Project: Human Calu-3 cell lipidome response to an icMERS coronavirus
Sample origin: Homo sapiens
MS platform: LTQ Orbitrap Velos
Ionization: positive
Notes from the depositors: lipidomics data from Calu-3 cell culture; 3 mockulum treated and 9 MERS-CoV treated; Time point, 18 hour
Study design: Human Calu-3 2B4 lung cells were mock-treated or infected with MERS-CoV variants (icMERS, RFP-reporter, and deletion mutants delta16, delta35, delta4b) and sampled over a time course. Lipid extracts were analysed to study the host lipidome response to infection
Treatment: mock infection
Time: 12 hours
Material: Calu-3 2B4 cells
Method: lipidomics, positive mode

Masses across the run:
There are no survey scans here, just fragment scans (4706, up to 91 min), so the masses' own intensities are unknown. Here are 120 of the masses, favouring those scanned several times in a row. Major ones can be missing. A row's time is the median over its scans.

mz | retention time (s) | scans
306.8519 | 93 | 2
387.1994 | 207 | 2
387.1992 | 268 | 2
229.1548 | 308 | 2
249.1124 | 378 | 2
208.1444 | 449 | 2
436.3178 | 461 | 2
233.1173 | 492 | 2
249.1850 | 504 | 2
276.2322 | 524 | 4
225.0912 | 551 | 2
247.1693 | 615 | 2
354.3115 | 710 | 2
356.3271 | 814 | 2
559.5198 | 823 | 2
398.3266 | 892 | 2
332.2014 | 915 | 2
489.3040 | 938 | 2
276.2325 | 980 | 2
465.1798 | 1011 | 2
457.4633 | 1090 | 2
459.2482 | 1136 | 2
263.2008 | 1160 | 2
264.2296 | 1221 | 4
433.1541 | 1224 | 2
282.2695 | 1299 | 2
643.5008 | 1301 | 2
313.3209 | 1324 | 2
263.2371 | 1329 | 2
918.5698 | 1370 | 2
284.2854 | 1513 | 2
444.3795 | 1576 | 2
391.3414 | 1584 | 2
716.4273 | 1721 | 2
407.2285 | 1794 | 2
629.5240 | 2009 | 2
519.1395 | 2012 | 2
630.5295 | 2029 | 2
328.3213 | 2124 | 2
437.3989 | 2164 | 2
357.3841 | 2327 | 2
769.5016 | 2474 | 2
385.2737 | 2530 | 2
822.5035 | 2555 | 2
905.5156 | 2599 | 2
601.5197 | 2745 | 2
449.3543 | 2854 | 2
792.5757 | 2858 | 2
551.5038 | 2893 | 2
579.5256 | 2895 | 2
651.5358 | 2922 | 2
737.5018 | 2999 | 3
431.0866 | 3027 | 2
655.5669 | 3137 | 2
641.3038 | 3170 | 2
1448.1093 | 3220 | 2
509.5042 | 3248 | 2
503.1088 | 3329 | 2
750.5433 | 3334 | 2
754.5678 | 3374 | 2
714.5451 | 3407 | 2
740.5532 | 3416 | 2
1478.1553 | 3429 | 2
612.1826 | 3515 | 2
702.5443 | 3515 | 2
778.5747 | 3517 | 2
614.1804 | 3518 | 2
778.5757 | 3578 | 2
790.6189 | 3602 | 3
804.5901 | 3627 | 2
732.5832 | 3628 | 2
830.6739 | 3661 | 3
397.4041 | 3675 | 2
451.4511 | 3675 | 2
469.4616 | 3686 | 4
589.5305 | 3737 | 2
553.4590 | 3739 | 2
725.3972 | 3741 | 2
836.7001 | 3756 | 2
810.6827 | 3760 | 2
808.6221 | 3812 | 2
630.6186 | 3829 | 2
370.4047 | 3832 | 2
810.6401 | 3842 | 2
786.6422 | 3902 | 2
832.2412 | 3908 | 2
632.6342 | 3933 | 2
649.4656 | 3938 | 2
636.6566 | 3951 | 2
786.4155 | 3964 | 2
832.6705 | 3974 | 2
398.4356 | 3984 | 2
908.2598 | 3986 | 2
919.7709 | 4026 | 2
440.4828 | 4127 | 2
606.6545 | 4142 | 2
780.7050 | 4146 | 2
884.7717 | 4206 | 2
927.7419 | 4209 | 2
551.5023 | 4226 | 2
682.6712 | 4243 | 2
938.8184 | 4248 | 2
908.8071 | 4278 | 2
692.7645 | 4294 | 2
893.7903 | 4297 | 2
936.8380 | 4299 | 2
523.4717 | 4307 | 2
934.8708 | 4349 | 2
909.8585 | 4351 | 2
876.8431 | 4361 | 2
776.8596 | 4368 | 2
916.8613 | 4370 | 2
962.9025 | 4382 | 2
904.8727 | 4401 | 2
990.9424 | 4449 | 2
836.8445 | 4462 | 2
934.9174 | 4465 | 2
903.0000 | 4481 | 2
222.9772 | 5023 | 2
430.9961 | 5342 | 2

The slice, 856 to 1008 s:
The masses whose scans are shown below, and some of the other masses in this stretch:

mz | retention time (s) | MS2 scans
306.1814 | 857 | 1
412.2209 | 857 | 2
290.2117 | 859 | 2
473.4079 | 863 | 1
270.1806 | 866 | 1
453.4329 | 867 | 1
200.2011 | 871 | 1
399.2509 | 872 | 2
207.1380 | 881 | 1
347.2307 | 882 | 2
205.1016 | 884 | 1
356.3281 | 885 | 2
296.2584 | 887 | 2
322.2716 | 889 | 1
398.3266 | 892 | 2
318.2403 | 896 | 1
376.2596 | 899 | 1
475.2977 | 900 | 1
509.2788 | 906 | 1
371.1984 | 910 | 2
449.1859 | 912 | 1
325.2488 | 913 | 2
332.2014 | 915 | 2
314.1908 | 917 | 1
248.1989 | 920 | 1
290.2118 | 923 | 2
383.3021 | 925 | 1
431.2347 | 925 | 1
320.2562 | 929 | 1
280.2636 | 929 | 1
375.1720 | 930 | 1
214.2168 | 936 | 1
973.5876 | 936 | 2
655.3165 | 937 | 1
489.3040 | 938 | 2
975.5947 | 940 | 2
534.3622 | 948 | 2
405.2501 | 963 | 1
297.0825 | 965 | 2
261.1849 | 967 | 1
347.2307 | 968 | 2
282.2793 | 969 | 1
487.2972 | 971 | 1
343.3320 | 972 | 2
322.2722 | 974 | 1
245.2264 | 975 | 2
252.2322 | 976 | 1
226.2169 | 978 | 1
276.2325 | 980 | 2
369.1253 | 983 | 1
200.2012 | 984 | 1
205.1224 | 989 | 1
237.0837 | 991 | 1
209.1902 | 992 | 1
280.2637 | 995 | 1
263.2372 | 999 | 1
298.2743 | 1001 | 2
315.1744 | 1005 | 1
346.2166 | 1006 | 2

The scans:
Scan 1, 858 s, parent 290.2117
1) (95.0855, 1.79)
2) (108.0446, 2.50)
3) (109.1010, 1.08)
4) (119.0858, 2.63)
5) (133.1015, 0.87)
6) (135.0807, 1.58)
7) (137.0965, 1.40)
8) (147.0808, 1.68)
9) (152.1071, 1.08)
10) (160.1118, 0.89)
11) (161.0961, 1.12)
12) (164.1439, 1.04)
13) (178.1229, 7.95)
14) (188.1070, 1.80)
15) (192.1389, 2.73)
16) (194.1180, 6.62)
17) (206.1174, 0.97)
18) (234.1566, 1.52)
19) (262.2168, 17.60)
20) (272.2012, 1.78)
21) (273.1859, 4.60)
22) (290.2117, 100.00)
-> Composition C18H28NO2+; not identified further.
Peak assignments:
95.0855 C7H11+
108.0446 C6H6NO+
109.1010 C8H13+
119.0858 C9H11+
133.1015 C10H13+
135.0807 C9H11O+
137.0965 C9H13O+
147.0808 C10H11O+
152.1071 C9H14NO+
160.1118 C11H14N+
161.0961 C11H13O+
164.1439 C11H18N+
178.1229 C11H16NO+
188.1070 C12H14NO+
192.1389 C12H18NO+ (C6H10O lost)
194.1180 C11H16NO2+ (C7H12 lost)
206.1174 C12H16NO2+ (C6H12 lost)
262.2168 C17H28NO+ (CO lost)
272.2012 C18H26NO+ (H2O lost)
273.1859 C18H25O2+ (NH3 lost)
290.2117 precursor

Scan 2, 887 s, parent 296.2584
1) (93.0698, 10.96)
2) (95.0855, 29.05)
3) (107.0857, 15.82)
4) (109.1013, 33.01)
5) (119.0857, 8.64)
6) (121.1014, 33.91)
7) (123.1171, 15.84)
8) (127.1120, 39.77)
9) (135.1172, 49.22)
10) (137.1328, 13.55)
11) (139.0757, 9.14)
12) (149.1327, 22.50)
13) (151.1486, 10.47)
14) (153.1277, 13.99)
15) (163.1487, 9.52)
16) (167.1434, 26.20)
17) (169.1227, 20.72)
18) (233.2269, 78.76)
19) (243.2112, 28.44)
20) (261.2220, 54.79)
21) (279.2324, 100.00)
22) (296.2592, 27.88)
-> Composition C18H34NO2+; not identified further.
Peak assignments:
93.0698 C7H9+
95.0855 C7H11+
107.0857 C8H11+
109.1013 C8H13+
119.0857 C9H11+
121.1014 C9H13+
123.1171 C9H15+
127.1120 C8H15O+
135.1172 C10H15+
137.1328 C10H17+
139.0757 C8H11O2+
149.1327 C11H17+
151.1486 C11H19+
153.1277 C10H17O+
163.1487 C12H19+
167.1434 C11H19O+
169.1227 C10H17O2+
233.2269 C17H29+ (CH5NO2 lost)
243.2112 C18H27+ (2 H2O + NH3 lost)
261.2220 C18H29O+ (H2O + NH3 lost)
279.2324 C18H31O2+ (NH3 lost)
296.2592 precursor

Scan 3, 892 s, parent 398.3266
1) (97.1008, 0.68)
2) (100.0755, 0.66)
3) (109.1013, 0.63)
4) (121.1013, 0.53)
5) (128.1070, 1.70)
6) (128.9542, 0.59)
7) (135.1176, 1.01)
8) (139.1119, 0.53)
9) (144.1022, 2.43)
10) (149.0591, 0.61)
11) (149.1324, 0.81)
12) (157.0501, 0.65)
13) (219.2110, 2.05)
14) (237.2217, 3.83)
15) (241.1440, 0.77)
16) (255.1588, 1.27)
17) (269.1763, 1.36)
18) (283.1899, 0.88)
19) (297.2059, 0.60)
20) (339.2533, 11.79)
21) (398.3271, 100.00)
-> Composition C23H44NO4+; not identified further. Likely class: Fatty Acyls.
Peak assignments:
97.1008 C7H13+
100.0755 C5H10NO+
109.1013 C8H13+
121.1013 C9H13+
128.1070 C7H14NO+
135.1176 C10H15+
139.1119 C9H15O+
144.1022 C7H14NO2+
149.0591 C9H9O2+
149.1324 C11H17+
157.0501 C7H9O4+
219.2110 C16H27+
237.2217 C16H29O+
241.1440 C13H21O4+
255.1588 C14H23O4+
283.1899 C16H27O4+
297.2059 C17H29O4+
339.2533 C20H35O4+ (C3H9N lost)
398.3271 precursor

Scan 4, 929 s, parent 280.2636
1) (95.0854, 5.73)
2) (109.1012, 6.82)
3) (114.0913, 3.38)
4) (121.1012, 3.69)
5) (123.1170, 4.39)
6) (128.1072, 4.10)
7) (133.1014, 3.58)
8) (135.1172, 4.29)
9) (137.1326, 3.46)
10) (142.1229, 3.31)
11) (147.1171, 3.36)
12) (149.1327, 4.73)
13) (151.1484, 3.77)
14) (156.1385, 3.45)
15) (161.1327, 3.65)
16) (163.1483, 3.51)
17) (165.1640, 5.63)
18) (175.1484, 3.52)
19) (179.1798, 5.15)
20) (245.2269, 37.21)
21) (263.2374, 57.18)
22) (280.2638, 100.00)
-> Composition C18H34NO+; not identified further. Likely class: Fatty Acyls.
Peak assignments:
95.0854 C7H11+
109.1012 C8H13+
114.0913 C6H12NO+
121.1012 C9H13+
123.1170 C9H15+
128.1072 C7H14NO+
133.1014 C10H13+
135.1172 C10H15+
137.1326 C10H17+
142.1229 C8H16NO+
147.1171 C11H15+
149.1327 C11H17+
151.1484 C11H19+
156.1385 C9H18NO+
163.1483 C12H19+
165.1640 C12H21+
179.1798 C13H23+
245.2269 C18H29+ (H2O + NH3 lost)
263.2374 C18H31O+ (NH3 lost)
280.2638 precursor

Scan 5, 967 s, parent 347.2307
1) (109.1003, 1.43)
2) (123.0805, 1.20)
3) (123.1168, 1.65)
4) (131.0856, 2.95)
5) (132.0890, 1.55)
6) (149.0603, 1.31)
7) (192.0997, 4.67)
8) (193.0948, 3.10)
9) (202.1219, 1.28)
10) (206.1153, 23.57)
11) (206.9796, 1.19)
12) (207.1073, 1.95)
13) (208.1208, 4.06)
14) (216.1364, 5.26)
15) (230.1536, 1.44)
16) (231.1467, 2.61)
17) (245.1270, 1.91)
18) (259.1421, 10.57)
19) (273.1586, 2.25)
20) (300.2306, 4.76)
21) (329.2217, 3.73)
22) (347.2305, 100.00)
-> C18H32N2NaO3+; most likely C18H32N2O3 as [M+Na]+. No structure assigned.
Peak assignments:
123.0805 C8H11O+
123.1168 C9H15+
131.0856 C10H11+
149.0603 C9H9O2+
192.0997 C9H15NNaO2+
193.0948 C8H14N2NaO2+
206.1153 C10H17NNaO2+
216.1364 C12H19NNaO+
230.1536 C15H20NO+
231.1467 C12H20N2NaO+
245.1270 C12H18N2NaO2+
259.1421 C13H20N2NaO2+ (C5H12O lost)
273.1586 C14H22N2NaO2+ (C4H10O lost)
329.2217 C18H30N2NaO2+ (H2O lost)
347.2305 precursor

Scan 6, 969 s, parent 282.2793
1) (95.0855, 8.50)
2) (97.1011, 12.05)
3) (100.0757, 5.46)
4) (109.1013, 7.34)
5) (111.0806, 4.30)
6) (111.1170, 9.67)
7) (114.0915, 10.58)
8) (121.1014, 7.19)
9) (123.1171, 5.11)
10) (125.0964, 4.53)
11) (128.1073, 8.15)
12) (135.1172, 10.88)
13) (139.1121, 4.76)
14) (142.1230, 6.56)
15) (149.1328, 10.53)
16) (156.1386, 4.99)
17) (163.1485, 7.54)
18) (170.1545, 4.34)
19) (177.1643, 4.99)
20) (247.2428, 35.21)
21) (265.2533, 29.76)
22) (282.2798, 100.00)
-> A weak lead: FA 18:1 amide, C18H35NO, [M+H]+.
Peak assignments:
95.0855 C7H11+
97.1011 C7H13+
100.0757 C5H10NO+
109.1013 C8H13+
111.0806 C7H11O+
111.1170 C8H15+
114.0915 C6H12NO+
121.1014 C9H13+
123.1171 C9H15+
125.0964 C8H13O+
128.1073 C7H14NO+
135.1172 C10H15+
139.1121 C9H15O+
142.1230 C8H16NO+
149.1328 C11H17+
156.1386 C9H18NO+
170.1545 C10H20NO+
247.2428 C18H31+ (H2O + NH3 lost)
265.2533 C18H33O+ (NH3 lost)
282.2798 precursor

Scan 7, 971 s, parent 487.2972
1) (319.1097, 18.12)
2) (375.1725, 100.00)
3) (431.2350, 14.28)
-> [M+H]+ of C29H43O4P; best candidate, uncertain: CC(C)(C)c1cc2c(c(C(C)(C)C)c1)OP(=O)(O)Oc1c(cc(C(C)(C)C)cc1C(C)(C)C)C2. Likely class: Organic phosphoric acids and derivatives.
Chance of each structure for C29H43O4P [M+H]+:
CC(C)(C)c1cc2c(c(C(C)(C)C)c1)OP(=O)(O)Oc1c(cc(C(C)(C)C)cc1C(C)(C)C)C2: 0.54
CC(C)(C)c1ccc2c(C(C)(C)C)c1Cc1c(C(C)(C)C)ccc(c1C(C)(C)C)OP(=O)(O)O2: 0.04
COP1(=O)Oc2c(cc(C(C)(C)C)cc2C(C)(C)C)-c2cc(C(C)(C)C)cc(C(C)(C)C)c2O1: 0.04
CC(C)(C)c1cc2c(c(C(C)(C)C)c1)Cc1c(cc(C(C)(C)C)cc1C(C)(C)C)OP(=O)(O)O2: 0.04
other: 0.34
Peak assignments:
319.1097 C17H20O4P+
375.1725 C21H28O4P+
431.2350 C25H36O4P+ (C4H8 lost)

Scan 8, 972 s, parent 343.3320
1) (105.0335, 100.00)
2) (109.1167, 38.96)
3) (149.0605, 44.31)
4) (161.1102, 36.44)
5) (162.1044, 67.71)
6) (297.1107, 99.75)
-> Tentative composition C20H43N2O2+. This scan alone may not settle the call.

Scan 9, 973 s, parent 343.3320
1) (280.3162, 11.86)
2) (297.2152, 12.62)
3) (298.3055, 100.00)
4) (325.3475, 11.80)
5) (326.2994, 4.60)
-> Tentative composition C20H43N2O2+. This scan alone may not settle the call. Some main peaks are unassigned, so the spectrum may be mixed.

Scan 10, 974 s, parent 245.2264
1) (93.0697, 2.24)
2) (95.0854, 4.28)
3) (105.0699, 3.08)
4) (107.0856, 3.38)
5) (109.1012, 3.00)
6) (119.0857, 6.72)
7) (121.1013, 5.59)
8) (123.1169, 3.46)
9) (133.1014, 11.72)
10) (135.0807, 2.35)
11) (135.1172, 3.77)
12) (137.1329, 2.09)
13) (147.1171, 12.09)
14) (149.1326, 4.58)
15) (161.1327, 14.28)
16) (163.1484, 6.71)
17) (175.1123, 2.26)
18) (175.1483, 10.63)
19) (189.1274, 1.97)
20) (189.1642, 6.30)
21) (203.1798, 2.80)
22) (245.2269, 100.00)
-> Composition C18H29+; not identified further.
Peak assignments:
93.0697 C7H9+
95.0854 C7H11+
105.0699 C8H9+
107.0856 C8H11+
109.1012 C8H13+
119.0857 C9H11+
121.1013 C9H13+
123.1169 C9H15+
133.1014 C10H13+
135.1172 C10H15+
137.1329 C10H17+
147.1171 C11H15+ (C7H14 lost)
149.1326 C11H17+ (C7H12 lost)
161.1327 C12H17+ (C6H12 lost)
163.1484 C12H19+ (C6H10 lost)
175.1483 C13H19+ (C5H10 lost)
189.1642 C14H21+ (C4H8 lost)
203.1798 C15H23+ (C3H6 lost)
245.2269 precursor

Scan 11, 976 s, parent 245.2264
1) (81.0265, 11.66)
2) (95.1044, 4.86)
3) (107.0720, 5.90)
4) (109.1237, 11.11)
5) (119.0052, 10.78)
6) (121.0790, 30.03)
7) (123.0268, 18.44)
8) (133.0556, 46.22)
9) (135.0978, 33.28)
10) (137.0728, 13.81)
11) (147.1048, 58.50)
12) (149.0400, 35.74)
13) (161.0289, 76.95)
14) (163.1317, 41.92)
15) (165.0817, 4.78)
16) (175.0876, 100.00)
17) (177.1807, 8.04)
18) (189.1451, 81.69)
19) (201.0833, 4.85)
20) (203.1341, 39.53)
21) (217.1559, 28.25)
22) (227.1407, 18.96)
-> Composition C18H29+; not identified further. This scan alone may not settle the call. Some main peaks are unassigned, so the spectrum may be mixed.

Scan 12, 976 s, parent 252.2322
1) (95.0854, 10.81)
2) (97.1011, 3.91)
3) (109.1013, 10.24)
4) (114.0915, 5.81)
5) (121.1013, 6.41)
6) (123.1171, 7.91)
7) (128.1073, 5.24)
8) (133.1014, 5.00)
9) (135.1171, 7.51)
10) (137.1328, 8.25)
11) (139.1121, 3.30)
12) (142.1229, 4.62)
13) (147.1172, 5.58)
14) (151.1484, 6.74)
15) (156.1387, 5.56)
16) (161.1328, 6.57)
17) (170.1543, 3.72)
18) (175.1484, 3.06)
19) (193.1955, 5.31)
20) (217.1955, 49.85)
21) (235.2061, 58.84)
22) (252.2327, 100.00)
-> Composition C16H30NO+; not identified further. Likely class: Fatty Acyls.
Peak assignments:
95.0854 C7H11+
97.1011 C7H13+
109.1013 C8H13+
114.0915 C6H12NO+
121.1013 C9H13+
123.1171 C9H15+
128.1073 C7H14NO+
133.1014 C10H13+
135.1171 C10H15+
137.1328 C10H17+
139.1121 C9H15O+
142.1229 C8H16NO+
151.1484 C11H19+
156.1387 C9H18NO+ (C7H12 lost)
170.1543 C10H20NO+ (C6H10 lost)
175.1484 C13H19+
193.1955 C14H25+ (C2H5NO lost)
217.1955 C16H25+ (H2O + NH3 lost)
235.2061 C16H27O+ (NH3 lost)
252.2327 precursor

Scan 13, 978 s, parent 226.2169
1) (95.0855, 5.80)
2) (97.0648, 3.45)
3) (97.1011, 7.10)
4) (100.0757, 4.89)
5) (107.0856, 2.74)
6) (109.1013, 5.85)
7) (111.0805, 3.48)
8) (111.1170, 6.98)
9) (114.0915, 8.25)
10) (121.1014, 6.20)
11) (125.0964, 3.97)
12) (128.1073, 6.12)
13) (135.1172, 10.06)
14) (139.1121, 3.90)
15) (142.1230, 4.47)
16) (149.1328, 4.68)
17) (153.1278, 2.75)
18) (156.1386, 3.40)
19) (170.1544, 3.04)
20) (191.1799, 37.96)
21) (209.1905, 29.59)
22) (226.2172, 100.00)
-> Composition C14H28NO+; not identified further. Likely class: Fatty Acyls.
Peak assignments:
95.0855 C7H11+
97.0648 C6H9O+
97.1011 C7H13+
100.0757 C5H10NO+
107.0856 C8H11+
109.1013 C8H13+
111.0805 C7H11O+
111.1170 C8H15+
114.0915 C6H12NO+
121.1014 C9H13+
125.0964 C8H13O+
128.1073 C7H14NO+ (C7H14 lost)
139.1121 C9H15O+ (C5H13N lost)
142.1230 C8H16NO+ (C6H12 lost)
149.1328 C11H17+
153.1278 C10H17O+ (C4H11N lost)
156.1386 C9H18NO+ (C5H10 lost)
170.1544 C10H20NO+ (C4H8 lost)
191.1799 C14H23+ (H2O + NH3 lost)
209.1905 C14H25O+ (NH3 lost)
226.2172 precursor

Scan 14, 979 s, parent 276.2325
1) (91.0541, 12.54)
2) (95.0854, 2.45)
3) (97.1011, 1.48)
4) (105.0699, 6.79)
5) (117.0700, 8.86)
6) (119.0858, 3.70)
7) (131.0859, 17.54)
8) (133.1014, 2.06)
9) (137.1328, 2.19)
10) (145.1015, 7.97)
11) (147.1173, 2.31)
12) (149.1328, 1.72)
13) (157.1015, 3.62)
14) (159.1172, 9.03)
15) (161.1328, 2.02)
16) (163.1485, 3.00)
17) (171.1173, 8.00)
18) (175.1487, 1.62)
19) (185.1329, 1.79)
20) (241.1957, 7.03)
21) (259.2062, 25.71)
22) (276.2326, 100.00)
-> Composition C18H30NO+; not identified further.
Peak assignments:
91.0541 C7H7+
95.0854 C7H11+
97.1011 C7H13+
105.0699 C8H9+
117.0700 C9H9+
119.0858 C9H11+
131.0859 C10H11+
133.1014 C10H13+
137.1328 C10H17+
145.1015 C11H13+
147.1173 C11H15+
149.1328 C11H17+
159.1172 C12H15+
161.1328 C12H17+
163.1485 C12H19+
175.1487 C13H19+
241.1957 C18H25+ (H2O + NH3 lost)
259.2062 C18H27O+ (NH3 lost)
276.2326 precursor

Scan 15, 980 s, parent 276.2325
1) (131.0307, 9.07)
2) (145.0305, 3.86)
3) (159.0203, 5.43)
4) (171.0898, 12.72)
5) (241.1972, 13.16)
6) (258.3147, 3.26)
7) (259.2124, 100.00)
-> Composition C18H30NO+; not identified further. This scan alone may not settle the call. Some main peaks are unassigned, so the spectrum may be mixed.

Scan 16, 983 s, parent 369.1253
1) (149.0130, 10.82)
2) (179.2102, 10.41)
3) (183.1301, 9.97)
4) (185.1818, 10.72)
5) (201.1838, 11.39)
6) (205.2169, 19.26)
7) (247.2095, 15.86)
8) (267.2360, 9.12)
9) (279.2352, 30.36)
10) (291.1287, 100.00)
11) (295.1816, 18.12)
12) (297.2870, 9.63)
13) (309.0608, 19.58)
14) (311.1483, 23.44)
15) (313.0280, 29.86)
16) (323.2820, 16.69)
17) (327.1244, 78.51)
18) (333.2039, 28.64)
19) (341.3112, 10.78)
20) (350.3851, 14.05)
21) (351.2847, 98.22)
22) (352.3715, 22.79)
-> Tentative composition C21H22O4P+. This scan alone may not settle the call.

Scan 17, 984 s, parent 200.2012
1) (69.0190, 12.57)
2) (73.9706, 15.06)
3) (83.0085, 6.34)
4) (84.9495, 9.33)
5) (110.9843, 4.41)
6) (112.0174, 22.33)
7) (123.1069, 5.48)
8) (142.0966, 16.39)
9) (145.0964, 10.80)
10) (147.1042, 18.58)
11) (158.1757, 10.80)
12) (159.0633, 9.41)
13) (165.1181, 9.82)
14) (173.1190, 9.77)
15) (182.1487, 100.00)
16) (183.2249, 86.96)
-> Tentative composition C12H26NO+. Some main peaks are unassigned, so the spectrum may be mixed.

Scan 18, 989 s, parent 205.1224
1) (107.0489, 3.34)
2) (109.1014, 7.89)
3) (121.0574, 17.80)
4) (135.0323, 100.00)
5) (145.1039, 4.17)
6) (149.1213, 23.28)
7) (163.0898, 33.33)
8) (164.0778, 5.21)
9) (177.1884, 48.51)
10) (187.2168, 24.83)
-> Composition C13H17O2+; not identified further. This scan alone may not settle the call. Some main peaks are unassigned, so the spectrum may be mixed.

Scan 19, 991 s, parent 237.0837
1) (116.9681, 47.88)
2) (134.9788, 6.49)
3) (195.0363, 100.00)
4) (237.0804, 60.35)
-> Likely inorganic or metal-containing ion.

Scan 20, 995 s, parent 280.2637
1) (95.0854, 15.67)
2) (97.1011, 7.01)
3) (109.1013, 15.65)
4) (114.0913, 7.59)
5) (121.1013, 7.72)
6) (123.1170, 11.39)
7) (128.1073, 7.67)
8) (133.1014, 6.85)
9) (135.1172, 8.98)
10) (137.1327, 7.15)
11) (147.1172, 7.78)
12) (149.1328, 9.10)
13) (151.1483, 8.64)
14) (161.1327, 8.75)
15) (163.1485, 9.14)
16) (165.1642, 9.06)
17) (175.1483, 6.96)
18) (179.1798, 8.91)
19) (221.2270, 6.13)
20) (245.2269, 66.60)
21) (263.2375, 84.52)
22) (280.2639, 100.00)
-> Composition C18H34NO+; not identified further.
Peak assignments:
95.0854 C7H11+
97.1011 C7H13+
109.1013 C8H13+
114.0913 C6H12NO+
121.1013 C9H13+
123.1170 C9H15+
128.1073 C7H14NO+
133.1014 C10H13+
135.1172 C10H15+
137.1327 C10H17+
147.1172 C11H15+
149.1328 C11H17+
151.1483 C11H19+
163.1485 C12H19+
165.1642 C12H21+
179.1798 C13H23+
221.2270 C16H29+ (C2H5NO lost)
245.2269 C18H29+ (H2O + NH3 lost)
263.2375 C18H31O+ (NH3 lost)
280.2639 precursor

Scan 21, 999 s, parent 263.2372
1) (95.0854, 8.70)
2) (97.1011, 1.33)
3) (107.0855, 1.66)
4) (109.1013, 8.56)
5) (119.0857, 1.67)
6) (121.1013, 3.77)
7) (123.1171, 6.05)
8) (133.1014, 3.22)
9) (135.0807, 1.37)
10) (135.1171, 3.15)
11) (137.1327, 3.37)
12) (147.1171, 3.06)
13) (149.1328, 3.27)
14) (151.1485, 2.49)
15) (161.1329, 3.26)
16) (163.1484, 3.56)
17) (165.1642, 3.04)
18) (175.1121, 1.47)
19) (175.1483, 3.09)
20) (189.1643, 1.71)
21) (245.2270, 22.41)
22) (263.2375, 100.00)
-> Composition C18H31O+; not identified further. Likely class: Fatty Acyls.
Peak assignments:
95.0854 C7H11+
97.1011 C7H13+
107.0855 C8H11+
109.1013 C8H13+
119.0857 C9H11+
121.1013 C9H13+
123.1171 C9H15+
133.1014 C10H13+
135.0807 C9H11O+
135.1171 C10H15+
137.1327 C10H17+
147.1171 C11H15+
149.1328 C11H17+
151.1485 C11H19+
161.1329 C12H17+
163.1484 C12H19+
165.1642 C12H21+ (C6H10O lost)
175.1483 C13H19+ (C5H12O lost)
189.1643 C14H21+ (C4H10O lost)
245.2270 C18H29+ (H2O lost)
263.2375 precursor

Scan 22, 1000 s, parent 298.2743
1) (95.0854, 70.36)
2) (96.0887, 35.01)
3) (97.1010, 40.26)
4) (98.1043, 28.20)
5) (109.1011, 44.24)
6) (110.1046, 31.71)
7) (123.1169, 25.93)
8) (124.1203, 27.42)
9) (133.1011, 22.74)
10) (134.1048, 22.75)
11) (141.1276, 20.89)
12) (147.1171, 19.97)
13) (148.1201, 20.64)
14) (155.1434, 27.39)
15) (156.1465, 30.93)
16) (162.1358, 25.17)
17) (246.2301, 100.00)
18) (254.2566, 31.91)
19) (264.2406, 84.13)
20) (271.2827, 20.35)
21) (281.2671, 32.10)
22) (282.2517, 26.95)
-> Tentative composition C18H36NO2+. Some main peaks are unassigned, so the spectrum may be mixed.

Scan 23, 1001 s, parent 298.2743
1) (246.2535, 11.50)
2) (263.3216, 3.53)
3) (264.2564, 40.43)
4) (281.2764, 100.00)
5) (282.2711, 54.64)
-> Tentative composition C18H36NO2+. Some main peaks are unassigned, so the spectrum may be mixed.

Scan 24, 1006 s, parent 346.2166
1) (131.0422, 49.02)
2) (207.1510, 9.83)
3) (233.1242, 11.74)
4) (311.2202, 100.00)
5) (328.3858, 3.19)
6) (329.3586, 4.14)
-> Tentative composition C24H28NO+. This scan alone may not settle the call. Some main peaks are unassigned, so the spectrum may be mixed.

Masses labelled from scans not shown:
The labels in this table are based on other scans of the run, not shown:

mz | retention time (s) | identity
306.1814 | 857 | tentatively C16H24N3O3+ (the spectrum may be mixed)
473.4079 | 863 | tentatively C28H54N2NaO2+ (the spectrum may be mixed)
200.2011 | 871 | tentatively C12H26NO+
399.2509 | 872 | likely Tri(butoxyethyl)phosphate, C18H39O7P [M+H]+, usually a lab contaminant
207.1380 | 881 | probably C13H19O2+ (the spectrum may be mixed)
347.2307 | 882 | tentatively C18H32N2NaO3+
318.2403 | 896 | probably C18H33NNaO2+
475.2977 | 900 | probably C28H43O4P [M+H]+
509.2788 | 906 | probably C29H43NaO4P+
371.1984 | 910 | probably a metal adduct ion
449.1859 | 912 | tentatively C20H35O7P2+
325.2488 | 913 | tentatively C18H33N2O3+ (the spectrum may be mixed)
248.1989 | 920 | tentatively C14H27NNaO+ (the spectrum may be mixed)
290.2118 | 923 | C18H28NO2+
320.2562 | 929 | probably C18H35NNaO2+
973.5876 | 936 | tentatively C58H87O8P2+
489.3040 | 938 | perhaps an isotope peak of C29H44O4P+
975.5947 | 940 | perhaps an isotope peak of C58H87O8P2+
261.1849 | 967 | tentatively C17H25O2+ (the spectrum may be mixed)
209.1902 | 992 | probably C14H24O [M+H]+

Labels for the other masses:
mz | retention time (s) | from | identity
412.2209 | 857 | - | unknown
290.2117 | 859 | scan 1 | C18H28NO2+
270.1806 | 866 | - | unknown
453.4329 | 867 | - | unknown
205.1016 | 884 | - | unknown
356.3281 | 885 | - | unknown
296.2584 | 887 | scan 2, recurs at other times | C18H34NO2+ (perhaps background, or a peak's tail)
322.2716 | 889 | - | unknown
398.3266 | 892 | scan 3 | C23H44NO4+
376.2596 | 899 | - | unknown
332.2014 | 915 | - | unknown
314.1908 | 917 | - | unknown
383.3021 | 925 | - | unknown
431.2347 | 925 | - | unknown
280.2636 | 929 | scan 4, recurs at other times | C18H34NO+ (perhaps background, or a peak's tail)
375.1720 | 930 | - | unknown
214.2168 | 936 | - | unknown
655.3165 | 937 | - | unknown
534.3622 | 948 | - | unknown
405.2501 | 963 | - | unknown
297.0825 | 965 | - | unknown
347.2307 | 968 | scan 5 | probably C18H32N2O3 [M+Na]+
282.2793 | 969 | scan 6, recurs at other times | tentatively FA 18:1 amide, C18H35NO [M+H]+, usually a lab contaminant (perhaps background, or a peak's tail)
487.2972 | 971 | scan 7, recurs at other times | tentatively CC(C)(C)c1cc2c(c(C(C)(C)C)c1)OP(=O)(O)Oc1c(cc(C(C)(C)C)cc1C(C)(C)C)C2, C29H43O4P [M+H]+, usually a lab contaminant (perhaps background, or a peak's tail)
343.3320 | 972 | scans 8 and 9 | tentatively C20H43N2O2+
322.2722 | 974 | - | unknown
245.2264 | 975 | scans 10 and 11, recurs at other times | C18H29+ (perhaps background, or a peak's tail)
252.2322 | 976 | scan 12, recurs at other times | C16H30NO+ (perhaps background, or a peak's tail)
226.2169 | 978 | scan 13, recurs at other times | C14H28NO+ (perhaps background, or a peak's tail)
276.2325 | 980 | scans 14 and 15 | C18H30NO+
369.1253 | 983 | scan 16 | tentatively C21H22O4P+
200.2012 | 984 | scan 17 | tentatively C12H26NO+ (the spectrum may be mixed)
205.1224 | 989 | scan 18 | probably C13H17O2+ (the spectrum may be mixed)
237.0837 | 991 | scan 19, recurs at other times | probably an inorganic or metal-containing ion (perhaps background, or a peak's tail)
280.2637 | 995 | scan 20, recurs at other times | C18H34NO+ (perhaps background, or a peak's tail)
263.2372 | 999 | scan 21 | C18H31O+
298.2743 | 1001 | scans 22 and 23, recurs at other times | tentatively C18H36NO2+ (the spectrum may be mixed) (perhaps background, or a peak's tail)
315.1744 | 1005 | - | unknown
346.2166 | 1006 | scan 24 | tentatively C24H28NO+ (the spectrum may be mixed)